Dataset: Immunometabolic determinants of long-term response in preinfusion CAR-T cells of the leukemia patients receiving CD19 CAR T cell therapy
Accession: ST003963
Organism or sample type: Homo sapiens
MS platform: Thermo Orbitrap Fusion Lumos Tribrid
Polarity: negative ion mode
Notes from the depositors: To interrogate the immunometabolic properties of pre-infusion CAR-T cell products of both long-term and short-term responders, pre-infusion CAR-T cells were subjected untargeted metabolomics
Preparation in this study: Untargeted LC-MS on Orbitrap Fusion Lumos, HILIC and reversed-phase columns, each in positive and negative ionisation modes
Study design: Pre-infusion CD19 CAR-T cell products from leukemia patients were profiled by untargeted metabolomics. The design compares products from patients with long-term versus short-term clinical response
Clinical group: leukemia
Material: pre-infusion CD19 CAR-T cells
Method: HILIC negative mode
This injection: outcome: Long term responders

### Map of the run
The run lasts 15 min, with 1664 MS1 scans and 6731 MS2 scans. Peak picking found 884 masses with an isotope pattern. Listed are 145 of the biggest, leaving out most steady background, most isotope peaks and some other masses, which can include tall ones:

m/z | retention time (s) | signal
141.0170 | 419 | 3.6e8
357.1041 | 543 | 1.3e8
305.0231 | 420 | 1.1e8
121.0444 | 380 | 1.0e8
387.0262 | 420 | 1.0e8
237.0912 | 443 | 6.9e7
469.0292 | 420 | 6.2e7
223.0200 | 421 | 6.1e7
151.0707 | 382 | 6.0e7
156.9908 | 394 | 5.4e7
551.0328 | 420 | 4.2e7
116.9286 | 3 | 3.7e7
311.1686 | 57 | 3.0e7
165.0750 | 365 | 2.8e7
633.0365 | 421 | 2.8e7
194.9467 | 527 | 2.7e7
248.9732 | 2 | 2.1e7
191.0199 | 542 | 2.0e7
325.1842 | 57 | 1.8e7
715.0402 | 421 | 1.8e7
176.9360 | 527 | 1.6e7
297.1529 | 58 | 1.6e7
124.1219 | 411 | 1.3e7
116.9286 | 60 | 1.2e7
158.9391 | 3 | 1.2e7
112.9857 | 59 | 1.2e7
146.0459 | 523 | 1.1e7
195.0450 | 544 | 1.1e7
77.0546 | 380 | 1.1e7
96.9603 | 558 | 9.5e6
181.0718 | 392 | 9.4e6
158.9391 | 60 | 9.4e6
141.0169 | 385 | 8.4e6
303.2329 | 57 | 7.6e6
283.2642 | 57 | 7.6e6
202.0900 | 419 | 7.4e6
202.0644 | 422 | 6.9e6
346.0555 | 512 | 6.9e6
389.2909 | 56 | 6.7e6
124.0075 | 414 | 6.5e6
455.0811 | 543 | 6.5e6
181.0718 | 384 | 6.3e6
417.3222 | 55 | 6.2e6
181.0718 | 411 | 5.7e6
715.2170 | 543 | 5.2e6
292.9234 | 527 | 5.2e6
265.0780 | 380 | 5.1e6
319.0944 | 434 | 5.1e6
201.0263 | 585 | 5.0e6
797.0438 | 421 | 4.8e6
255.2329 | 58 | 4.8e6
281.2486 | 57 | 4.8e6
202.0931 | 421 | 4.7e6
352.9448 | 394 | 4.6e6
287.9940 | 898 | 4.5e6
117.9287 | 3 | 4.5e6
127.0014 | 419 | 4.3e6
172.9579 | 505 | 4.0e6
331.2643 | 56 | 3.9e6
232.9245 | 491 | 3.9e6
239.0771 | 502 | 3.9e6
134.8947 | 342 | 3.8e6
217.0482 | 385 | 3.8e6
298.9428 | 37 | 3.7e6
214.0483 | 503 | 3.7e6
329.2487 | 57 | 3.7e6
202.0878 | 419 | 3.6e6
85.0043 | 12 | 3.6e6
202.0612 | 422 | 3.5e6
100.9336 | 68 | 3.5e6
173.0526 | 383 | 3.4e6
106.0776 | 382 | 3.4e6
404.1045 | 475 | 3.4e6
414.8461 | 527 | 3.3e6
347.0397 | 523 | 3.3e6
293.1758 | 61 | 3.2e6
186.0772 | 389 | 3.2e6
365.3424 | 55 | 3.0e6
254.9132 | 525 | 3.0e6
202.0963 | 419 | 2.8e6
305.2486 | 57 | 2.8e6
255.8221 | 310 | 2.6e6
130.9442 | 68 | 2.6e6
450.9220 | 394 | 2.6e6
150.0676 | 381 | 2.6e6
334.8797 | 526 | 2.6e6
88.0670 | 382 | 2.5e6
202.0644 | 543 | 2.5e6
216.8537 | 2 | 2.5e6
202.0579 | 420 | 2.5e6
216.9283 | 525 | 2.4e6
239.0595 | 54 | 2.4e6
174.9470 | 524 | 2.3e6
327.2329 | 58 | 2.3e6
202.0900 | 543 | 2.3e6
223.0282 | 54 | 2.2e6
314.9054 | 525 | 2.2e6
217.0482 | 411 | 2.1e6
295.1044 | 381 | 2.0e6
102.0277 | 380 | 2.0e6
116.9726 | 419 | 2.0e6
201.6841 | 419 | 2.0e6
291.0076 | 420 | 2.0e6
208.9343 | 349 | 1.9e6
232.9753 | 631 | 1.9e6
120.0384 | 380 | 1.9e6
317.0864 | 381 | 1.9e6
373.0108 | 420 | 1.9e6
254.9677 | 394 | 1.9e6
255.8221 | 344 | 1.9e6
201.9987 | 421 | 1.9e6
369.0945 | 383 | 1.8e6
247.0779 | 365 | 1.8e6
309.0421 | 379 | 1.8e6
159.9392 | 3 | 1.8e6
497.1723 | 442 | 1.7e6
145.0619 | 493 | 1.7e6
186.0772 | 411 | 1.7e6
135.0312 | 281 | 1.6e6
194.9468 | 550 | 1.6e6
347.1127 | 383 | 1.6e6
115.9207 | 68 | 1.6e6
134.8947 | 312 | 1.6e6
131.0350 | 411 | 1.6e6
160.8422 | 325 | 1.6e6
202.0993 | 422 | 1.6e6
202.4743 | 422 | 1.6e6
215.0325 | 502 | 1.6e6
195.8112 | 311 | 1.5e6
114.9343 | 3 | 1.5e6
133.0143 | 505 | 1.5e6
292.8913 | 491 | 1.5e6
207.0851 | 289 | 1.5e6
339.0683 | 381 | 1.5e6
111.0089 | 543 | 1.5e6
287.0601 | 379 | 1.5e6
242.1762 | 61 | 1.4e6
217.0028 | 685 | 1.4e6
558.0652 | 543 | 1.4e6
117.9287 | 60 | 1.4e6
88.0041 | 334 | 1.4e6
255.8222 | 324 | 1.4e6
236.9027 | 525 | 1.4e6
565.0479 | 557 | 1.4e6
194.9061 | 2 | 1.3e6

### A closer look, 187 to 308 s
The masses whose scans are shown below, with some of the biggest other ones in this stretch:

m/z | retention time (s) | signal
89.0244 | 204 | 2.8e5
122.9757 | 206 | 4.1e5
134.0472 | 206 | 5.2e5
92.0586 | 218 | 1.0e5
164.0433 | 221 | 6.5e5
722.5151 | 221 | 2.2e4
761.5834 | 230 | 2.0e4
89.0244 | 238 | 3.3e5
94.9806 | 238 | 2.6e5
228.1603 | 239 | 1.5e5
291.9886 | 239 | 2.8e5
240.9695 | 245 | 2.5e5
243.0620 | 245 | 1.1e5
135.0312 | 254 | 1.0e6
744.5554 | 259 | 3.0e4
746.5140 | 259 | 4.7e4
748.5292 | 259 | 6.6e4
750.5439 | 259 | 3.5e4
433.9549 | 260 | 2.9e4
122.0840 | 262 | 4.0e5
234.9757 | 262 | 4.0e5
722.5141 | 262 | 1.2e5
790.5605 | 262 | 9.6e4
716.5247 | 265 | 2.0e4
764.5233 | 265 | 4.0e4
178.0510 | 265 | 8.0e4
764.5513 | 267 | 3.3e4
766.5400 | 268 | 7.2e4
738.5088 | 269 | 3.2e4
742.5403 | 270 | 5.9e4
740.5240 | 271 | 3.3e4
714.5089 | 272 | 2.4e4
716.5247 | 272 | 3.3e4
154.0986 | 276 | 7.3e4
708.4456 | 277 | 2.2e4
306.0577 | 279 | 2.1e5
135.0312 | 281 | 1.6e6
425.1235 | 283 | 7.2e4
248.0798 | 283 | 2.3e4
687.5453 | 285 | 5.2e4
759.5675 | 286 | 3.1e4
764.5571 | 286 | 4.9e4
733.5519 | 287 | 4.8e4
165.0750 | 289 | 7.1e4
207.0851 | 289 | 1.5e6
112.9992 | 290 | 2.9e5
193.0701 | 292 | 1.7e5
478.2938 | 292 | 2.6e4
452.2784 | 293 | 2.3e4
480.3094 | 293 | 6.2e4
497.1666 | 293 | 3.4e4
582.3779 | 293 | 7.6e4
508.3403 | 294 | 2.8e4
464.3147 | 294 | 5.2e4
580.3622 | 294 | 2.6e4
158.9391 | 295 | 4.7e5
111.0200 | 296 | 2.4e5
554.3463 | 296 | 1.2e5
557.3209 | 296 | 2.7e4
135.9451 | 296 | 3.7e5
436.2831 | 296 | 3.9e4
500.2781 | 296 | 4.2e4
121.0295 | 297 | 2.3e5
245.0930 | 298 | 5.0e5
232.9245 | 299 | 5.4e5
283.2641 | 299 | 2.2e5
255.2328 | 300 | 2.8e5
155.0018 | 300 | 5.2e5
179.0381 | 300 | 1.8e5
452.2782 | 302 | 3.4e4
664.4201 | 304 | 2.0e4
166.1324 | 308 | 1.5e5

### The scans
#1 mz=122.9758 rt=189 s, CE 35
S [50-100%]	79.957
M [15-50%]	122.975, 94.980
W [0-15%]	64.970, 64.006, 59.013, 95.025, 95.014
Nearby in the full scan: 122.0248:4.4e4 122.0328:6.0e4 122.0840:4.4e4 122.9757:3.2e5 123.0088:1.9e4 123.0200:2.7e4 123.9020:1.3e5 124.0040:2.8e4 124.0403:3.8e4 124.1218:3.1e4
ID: Ion formula C2H3O4S-; adduct and structure open.
Fragment ions: 94.980 CH3O3S- loss of CO | 122.975 precursor

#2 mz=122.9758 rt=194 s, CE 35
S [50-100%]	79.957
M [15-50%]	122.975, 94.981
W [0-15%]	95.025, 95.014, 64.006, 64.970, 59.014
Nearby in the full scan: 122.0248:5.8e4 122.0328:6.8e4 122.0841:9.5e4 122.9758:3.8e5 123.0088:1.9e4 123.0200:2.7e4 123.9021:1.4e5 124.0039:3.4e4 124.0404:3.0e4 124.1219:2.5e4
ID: Ion formula C2H3O4S-; adduct and structure open.
Fragment ions: 94.981 CH3O3S- loss of CO | 122.975 precursor

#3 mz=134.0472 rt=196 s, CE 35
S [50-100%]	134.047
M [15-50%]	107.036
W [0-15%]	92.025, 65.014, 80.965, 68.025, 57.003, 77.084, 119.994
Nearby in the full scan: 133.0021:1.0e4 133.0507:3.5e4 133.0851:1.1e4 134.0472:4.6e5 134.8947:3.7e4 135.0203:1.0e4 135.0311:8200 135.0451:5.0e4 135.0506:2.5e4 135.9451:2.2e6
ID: [M-H]- of C5H5N5: Adenine, Nc1nc[nH]c2ncnc1-2.
Possible structures for C5H5N5 [M-H]- (probability): Adenine, Nc1nc[nH]c2ncnc1-2 95% | other 5%
Fragment ions: 65.014 C3HN2- loss of C2H3N3 | 92.025 C4H2N3- loss of CH2N2 | 107.036 C4H3N4- loss of HCN | 134.047 precursor

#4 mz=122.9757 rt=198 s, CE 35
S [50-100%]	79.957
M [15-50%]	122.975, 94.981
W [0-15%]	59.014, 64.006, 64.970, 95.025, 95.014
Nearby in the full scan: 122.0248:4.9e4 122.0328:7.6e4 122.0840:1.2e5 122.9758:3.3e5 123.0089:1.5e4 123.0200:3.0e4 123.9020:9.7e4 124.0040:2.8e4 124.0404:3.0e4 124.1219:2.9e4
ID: Ion formula C2H3O4S-; adduct and structure open.
Fragment ions: 94.981 CH3O3S- loss of CO | 122.975 precursor

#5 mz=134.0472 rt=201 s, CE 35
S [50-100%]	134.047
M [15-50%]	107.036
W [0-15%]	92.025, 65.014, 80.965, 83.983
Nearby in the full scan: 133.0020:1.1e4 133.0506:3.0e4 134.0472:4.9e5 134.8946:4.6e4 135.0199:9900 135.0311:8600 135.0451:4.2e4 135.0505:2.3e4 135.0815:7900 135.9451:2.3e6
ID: [M-H]- of C5H5N5: Adenine, Nc1nc[nH]c2ncnc1-2.
Possible structures for C5H5N5 [M-H]- (probability): Adenine, Nc1nc[nH]c2ncnc1-2 95% | other 5%
Fragment ions: 65.014 C3HN2- loss of C2H3N3 | 92.025 C4H2N3- loss of CH2N2 | 107.036 C4H3N4- loss of HCN | 134.047 precursor

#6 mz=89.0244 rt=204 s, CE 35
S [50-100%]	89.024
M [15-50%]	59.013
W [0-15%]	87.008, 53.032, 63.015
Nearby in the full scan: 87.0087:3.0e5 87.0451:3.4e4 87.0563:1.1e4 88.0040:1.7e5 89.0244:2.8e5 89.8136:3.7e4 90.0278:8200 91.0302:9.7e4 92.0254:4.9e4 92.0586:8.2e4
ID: C3H5O3-; most likely C3H6O3 as [M-H]-. No structure assigned.
Fragment ions: 59.013 C2H3O2- loss of CH2O | 89.024 precursor

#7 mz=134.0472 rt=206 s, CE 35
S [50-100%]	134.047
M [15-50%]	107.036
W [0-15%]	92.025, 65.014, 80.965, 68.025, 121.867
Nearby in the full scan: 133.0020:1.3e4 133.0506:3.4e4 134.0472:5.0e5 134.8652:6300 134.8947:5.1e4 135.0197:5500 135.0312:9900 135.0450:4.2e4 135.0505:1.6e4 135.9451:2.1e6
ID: [M-H]- of C5H5N5: Adenine, Nc1nc[nH]c2ncnc1-2.
Possible structures for C5H5N5 [M-H]- (probability): Adenine, Nc1nc[nH]c2ncnc1-2 95% | other 5%
Fragment ions: 65.014 C3HN2- loss of C2H3N3 | 92.025 C4H2N3- loss of CH2N2 | 107.036 C4H3N4- loss of HCN | 134.047 precursor

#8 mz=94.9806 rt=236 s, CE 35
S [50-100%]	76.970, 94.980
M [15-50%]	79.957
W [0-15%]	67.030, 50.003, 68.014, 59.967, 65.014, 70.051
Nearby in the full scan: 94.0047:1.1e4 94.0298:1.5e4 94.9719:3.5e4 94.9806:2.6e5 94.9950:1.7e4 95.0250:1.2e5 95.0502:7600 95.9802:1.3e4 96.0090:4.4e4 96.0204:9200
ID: Ion formula CH3O3S-; adduct and structure open. May be an in-source fragment.
Fragment ions: 76.970 CHO2S- loss of H2O | 94.980 precursor

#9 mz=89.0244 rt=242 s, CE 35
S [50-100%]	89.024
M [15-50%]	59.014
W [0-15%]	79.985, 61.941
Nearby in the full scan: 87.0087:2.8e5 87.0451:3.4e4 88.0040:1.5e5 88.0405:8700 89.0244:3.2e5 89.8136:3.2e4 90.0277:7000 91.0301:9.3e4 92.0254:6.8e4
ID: C3H5O3-; most likely C3H6O3 as [M-H]-. No structure assigned.
Possible structures for C3H6O3 [M-H]- (probability): 3-hydroxypropionic acid, O=C(O)CCO 36% | Methoxyacetic acid, COCC(=O)O 11% | 3-(hydroxymethyl)oxiran-2-ol, OCC1OC1O 10% | other 43%
Fragment ions: 59.014 C2H3O2- loss of CH2O | 89.024 precursor

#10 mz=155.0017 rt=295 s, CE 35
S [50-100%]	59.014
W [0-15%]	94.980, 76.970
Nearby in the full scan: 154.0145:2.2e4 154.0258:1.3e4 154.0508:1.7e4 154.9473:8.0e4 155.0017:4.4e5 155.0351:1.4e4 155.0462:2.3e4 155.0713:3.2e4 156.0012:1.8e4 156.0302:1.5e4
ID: Ion formula probably C3H7O5S-. The call may need more than this one scan.
Possible structures for C3H8O5S [M-H]- (probability): LLQ, O=S(=O)(O)CC(O)CO 45% | 2,2-dihydroxypropane-1-sulfonic acid, CC(O)(O)CS(=O)(=O)O 3% | other 52%
Fragment ions: 59.014 C2H3O2- loss of CH4O3S

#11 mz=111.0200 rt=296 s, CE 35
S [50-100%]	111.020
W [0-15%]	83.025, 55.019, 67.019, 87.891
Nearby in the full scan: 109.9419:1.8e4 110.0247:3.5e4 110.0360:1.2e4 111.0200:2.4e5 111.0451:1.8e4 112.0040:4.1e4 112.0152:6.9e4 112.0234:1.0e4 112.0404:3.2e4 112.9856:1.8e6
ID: C4H3N2O2-; most likely C4H4N2O2 as [M-H]-. No structure assigned.
Fragment ions: 55.019 C3H3O- loss of CN2O | 83.025 C3H3N2O- loss of CO | 111.020 precursor

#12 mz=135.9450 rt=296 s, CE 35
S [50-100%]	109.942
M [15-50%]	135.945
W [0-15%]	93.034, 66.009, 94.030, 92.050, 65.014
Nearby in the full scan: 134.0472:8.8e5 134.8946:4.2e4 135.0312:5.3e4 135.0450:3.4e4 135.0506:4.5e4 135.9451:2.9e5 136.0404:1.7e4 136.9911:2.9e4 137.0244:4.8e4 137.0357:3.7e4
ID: Likely inorganic or metal-containing ion. A better scan would help confirm this.

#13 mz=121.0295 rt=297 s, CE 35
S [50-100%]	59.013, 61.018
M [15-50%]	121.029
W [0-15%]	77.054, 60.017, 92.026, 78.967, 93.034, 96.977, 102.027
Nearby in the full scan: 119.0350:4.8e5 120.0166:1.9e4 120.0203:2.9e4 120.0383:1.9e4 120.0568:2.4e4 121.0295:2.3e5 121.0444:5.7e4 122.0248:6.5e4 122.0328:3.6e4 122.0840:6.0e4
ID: C7H5O2-; most likely C7H6O2 as [M-H]-. No structure assigned.

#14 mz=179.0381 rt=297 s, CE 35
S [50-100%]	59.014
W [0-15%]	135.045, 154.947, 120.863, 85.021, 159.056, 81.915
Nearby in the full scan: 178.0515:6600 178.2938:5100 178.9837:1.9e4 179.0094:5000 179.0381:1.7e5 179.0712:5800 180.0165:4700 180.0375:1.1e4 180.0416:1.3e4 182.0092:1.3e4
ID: Ion formula probably C6H11O4S-.
Fragment ions: 59.014 C2H3O2-

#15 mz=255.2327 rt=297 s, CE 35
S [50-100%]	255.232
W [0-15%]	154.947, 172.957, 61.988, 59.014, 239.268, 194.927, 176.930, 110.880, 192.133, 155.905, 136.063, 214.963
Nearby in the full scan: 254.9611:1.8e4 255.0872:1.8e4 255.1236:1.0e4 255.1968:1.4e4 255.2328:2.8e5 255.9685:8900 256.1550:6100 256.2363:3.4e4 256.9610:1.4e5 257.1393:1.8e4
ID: Ion formula C16H31O2-; adduct and structure open.

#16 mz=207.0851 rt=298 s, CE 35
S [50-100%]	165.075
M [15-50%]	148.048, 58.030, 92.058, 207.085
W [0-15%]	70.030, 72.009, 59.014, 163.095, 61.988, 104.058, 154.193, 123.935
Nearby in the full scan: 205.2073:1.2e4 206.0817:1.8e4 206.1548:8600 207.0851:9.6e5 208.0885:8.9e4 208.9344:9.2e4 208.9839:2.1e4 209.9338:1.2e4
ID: Neutral losses: C2H2O to 165.075. Fragments with one fitting formula: 70.030 C3H4NO-, 58.030 C2H4NO-.

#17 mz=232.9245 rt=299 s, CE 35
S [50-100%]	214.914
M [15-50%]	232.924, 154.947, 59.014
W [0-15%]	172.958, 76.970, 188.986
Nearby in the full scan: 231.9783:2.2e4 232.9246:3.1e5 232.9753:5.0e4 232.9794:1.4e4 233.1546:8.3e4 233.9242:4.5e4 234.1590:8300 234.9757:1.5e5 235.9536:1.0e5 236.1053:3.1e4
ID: Likely inorganic or metal-containing ion.

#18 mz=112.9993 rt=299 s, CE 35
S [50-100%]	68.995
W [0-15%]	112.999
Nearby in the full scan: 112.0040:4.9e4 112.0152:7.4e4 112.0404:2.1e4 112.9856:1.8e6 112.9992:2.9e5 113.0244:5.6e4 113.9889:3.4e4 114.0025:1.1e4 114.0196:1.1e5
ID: Ion formula probably C3HN2O3-. A better scan would help confirm this. Some main peaks are unassigned, so the spectrum may be mixed. The spectrum may be mixed.

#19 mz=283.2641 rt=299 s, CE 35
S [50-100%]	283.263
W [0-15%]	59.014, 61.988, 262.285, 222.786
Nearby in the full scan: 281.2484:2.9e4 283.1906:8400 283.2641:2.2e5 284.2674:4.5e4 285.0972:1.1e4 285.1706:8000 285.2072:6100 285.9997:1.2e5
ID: Ion formula C18H35O2-; adduct and structure open.

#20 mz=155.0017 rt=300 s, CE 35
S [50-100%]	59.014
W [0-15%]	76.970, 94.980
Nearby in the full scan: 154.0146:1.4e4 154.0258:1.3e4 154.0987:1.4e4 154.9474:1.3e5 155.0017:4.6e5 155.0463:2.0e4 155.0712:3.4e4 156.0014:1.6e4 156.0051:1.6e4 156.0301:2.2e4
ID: Ion formula probably C3H7O5S-. The call may need more than this one scan.
Possible structures for C3H8O5S [M-H]- (probability): LLQ, O=S(=O)(O)CC(O)CO 45% | 2,2-dihydroxypropane-1-sulfonic acid, CC(O)(O)CS(=O)(=O)O 3% | other 52%
Fragment ions: 59.014 C2H3O2- loss of CH4O3S

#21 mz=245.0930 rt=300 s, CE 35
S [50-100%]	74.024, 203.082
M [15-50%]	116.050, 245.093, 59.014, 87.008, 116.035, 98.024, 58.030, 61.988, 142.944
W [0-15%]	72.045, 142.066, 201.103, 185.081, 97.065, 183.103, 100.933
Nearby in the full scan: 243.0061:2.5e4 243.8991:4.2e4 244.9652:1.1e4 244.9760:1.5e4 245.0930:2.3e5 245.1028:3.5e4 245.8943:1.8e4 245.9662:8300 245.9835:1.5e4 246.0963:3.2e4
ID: C13H14N2O3, [M-H]-: N-Acetyltryptophan or an isomer (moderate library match). c1cccc2c(CC(N=C(C)O)C(=O)O)c[nH]c12.
Fragment ions: 58.030 C2H4NO- | 72.045 C3H6NO- | 74.024 C2H4NO2- | 98.024 C4H4NO2- | 116.035 C4H6NO3- | 116.050 C8H6N- | 142.066 C10H8N- | 201.103 C12H13N2O- loss of CO2 | 203.082 C11H11N2O2- loss of C2H2O | 245.093 precursor

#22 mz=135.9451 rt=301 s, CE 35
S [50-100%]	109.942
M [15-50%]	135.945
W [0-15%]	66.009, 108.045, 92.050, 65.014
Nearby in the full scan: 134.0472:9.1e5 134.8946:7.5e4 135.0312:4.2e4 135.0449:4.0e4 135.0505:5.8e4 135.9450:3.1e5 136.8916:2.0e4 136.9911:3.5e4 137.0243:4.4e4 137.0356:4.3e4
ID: Likely inorganic or metal-containing ion.

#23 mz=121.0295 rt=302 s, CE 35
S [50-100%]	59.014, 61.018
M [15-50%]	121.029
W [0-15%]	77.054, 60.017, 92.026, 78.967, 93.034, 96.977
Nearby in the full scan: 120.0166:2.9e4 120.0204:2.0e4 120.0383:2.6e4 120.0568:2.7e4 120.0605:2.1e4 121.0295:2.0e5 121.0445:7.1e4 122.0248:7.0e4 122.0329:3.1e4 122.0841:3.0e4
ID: C7H5O2-; most likely C7H6O2 as [M-H]-. No structure assigned.

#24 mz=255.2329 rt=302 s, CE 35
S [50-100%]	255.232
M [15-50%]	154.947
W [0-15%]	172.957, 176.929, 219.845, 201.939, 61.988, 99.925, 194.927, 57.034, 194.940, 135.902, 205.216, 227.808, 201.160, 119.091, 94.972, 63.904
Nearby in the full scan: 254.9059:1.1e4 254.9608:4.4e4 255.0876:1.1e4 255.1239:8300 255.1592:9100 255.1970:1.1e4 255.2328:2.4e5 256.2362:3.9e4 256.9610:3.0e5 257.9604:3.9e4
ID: Ion formula C16H31O2-; adduct and structure open.

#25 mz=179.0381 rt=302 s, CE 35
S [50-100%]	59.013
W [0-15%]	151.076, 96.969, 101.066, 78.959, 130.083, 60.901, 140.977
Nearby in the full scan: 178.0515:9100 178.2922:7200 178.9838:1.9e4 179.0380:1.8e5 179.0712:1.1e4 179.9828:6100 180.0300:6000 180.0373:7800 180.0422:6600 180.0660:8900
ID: Ion formula probably C6H11O4S-.
Fragment ions: 59.013 C2H3O2-

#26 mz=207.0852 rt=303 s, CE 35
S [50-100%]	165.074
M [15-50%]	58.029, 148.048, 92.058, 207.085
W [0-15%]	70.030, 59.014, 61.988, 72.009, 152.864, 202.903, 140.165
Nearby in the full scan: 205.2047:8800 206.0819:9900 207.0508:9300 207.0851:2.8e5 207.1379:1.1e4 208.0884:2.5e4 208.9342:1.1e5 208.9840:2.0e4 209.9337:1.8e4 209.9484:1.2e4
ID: Neutral losses: C2H2O to 165.074. Fragments with one fitting formula: 72.009 C2H2NO2-, 70.030 C3H4NO-, 59.014 C2H3O2-, 58.029 C2H4NO-.

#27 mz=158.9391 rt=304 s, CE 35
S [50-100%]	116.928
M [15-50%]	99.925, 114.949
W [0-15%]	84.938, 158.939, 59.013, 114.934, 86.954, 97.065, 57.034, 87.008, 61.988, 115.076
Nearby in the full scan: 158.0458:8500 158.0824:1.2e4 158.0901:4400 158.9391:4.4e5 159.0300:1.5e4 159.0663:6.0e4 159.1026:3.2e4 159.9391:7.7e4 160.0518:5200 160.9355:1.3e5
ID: Likely inorganic or metal-containing ion.

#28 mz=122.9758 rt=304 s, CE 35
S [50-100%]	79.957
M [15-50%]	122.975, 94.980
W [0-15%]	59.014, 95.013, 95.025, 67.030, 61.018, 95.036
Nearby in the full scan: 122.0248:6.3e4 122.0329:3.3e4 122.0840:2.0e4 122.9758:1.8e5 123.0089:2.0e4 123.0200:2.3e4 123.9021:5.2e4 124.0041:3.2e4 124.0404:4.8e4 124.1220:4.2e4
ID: Ion formula C2H3O4S-; adduct and structure open.
Fragment ions: 59.014 C2H3O2- loss of O2S | 94.980 CH3O3S- loss of CO | 122.975 precursor

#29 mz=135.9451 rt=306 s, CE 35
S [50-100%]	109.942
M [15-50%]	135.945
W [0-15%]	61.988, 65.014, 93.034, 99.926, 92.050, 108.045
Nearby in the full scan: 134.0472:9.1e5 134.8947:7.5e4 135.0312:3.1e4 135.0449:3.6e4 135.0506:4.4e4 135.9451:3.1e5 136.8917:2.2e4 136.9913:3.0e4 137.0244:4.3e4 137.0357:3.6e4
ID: Likely inorganic or metal-containing ion.

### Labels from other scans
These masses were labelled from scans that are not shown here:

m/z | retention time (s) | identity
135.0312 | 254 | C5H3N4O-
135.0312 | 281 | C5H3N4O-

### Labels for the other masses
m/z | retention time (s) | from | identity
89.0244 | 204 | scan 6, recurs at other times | probably C3H6O3 [M-H]- (perhaps background, or a peak's tail)
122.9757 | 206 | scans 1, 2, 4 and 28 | C2H3O4S-
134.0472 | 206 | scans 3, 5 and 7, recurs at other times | Adenine, C5H5N5 [M-H]- (perhaps background, or a peak's tail)
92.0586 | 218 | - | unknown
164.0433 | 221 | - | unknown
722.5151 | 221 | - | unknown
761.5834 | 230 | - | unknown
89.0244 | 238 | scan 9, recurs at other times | probably C3H6O3 [M-H]- (perhaps background, or a peak's tail)
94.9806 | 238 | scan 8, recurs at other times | probably CH3O3S- (perhaps background, or a peak's tail)
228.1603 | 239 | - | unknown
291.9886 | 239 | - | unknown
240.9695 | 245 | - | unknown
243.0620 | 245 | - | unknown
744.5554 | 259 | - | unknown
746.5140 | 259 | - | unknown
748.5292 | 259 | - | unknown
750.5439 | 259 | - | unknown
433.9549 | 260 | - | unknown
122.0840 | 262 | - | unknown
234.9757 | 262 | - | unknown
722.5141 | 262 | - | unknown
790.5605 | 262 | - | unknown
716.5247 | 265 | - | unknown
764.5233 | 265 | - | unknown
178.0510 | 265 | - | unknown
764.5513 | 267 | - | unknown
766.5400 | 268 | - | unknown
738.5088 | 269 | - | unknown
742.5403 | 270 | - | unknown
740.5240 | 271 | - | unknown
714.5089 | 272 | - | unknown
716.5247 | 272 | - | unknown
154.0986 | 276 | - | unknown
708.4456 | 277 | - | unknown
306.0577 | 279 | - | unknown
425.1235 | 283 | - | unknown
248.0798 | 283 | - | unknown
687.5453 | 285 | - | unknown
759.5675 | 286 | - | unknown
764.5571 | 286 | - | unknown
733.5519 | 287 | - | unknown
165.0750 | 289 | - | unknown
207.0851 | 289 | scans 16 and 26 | unknown
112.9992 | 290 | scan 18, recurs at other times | tentatively C3HN2O3- (the spectrum may be mixed) (perhaps background, or a peak's tail)
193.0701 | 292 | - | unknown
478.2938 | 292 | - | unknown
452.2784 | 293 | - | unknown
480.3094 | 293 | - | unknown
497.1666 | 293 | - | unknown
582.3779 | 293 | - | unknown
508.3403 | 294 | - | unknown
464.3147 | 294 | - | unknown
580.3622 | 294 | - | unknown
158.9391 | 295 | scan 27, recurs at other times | probably an inorganic or metal-containing ion (perhaps background, or a peak's tail)
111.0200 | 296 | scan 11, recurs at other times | probably C4H4N2O2 [M-H]- (perhaps background, or a peak's tail)
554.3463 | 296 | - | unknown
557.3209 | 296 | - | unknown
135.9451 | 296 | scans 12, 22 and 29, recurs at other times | probably an inorganic or metal-containing ion (perhaps background, or a peak's tail)
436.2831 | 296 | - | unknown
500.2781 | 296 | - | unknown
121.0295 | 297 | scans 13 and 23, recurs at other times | probably C7H6O2 [M-H]- (perhaps background, or a peak's tail)
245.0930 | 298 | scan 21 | tentatively N-Acetyltryptophan or an isomer, C13H14N2O3 [M-H]-
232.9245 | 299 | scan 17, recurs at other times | probably an inorganic or metal-containing ion (perhaps background, or a peak's tail)
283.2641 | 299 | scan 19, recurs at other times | probably C18H35O2- (perhaps background, or a peak's tail)
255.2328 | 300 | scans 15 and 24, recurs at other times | probably C16H31O2- (perhaps background, or a peak's tail)
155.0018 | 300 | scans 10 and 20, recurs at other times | tentatively C3H7O5S- (perhaps background, or a peak's tail)
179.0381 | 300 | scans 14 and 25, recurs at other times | tentatively C6H11O4S- (perhaps background, or a peak's tail)
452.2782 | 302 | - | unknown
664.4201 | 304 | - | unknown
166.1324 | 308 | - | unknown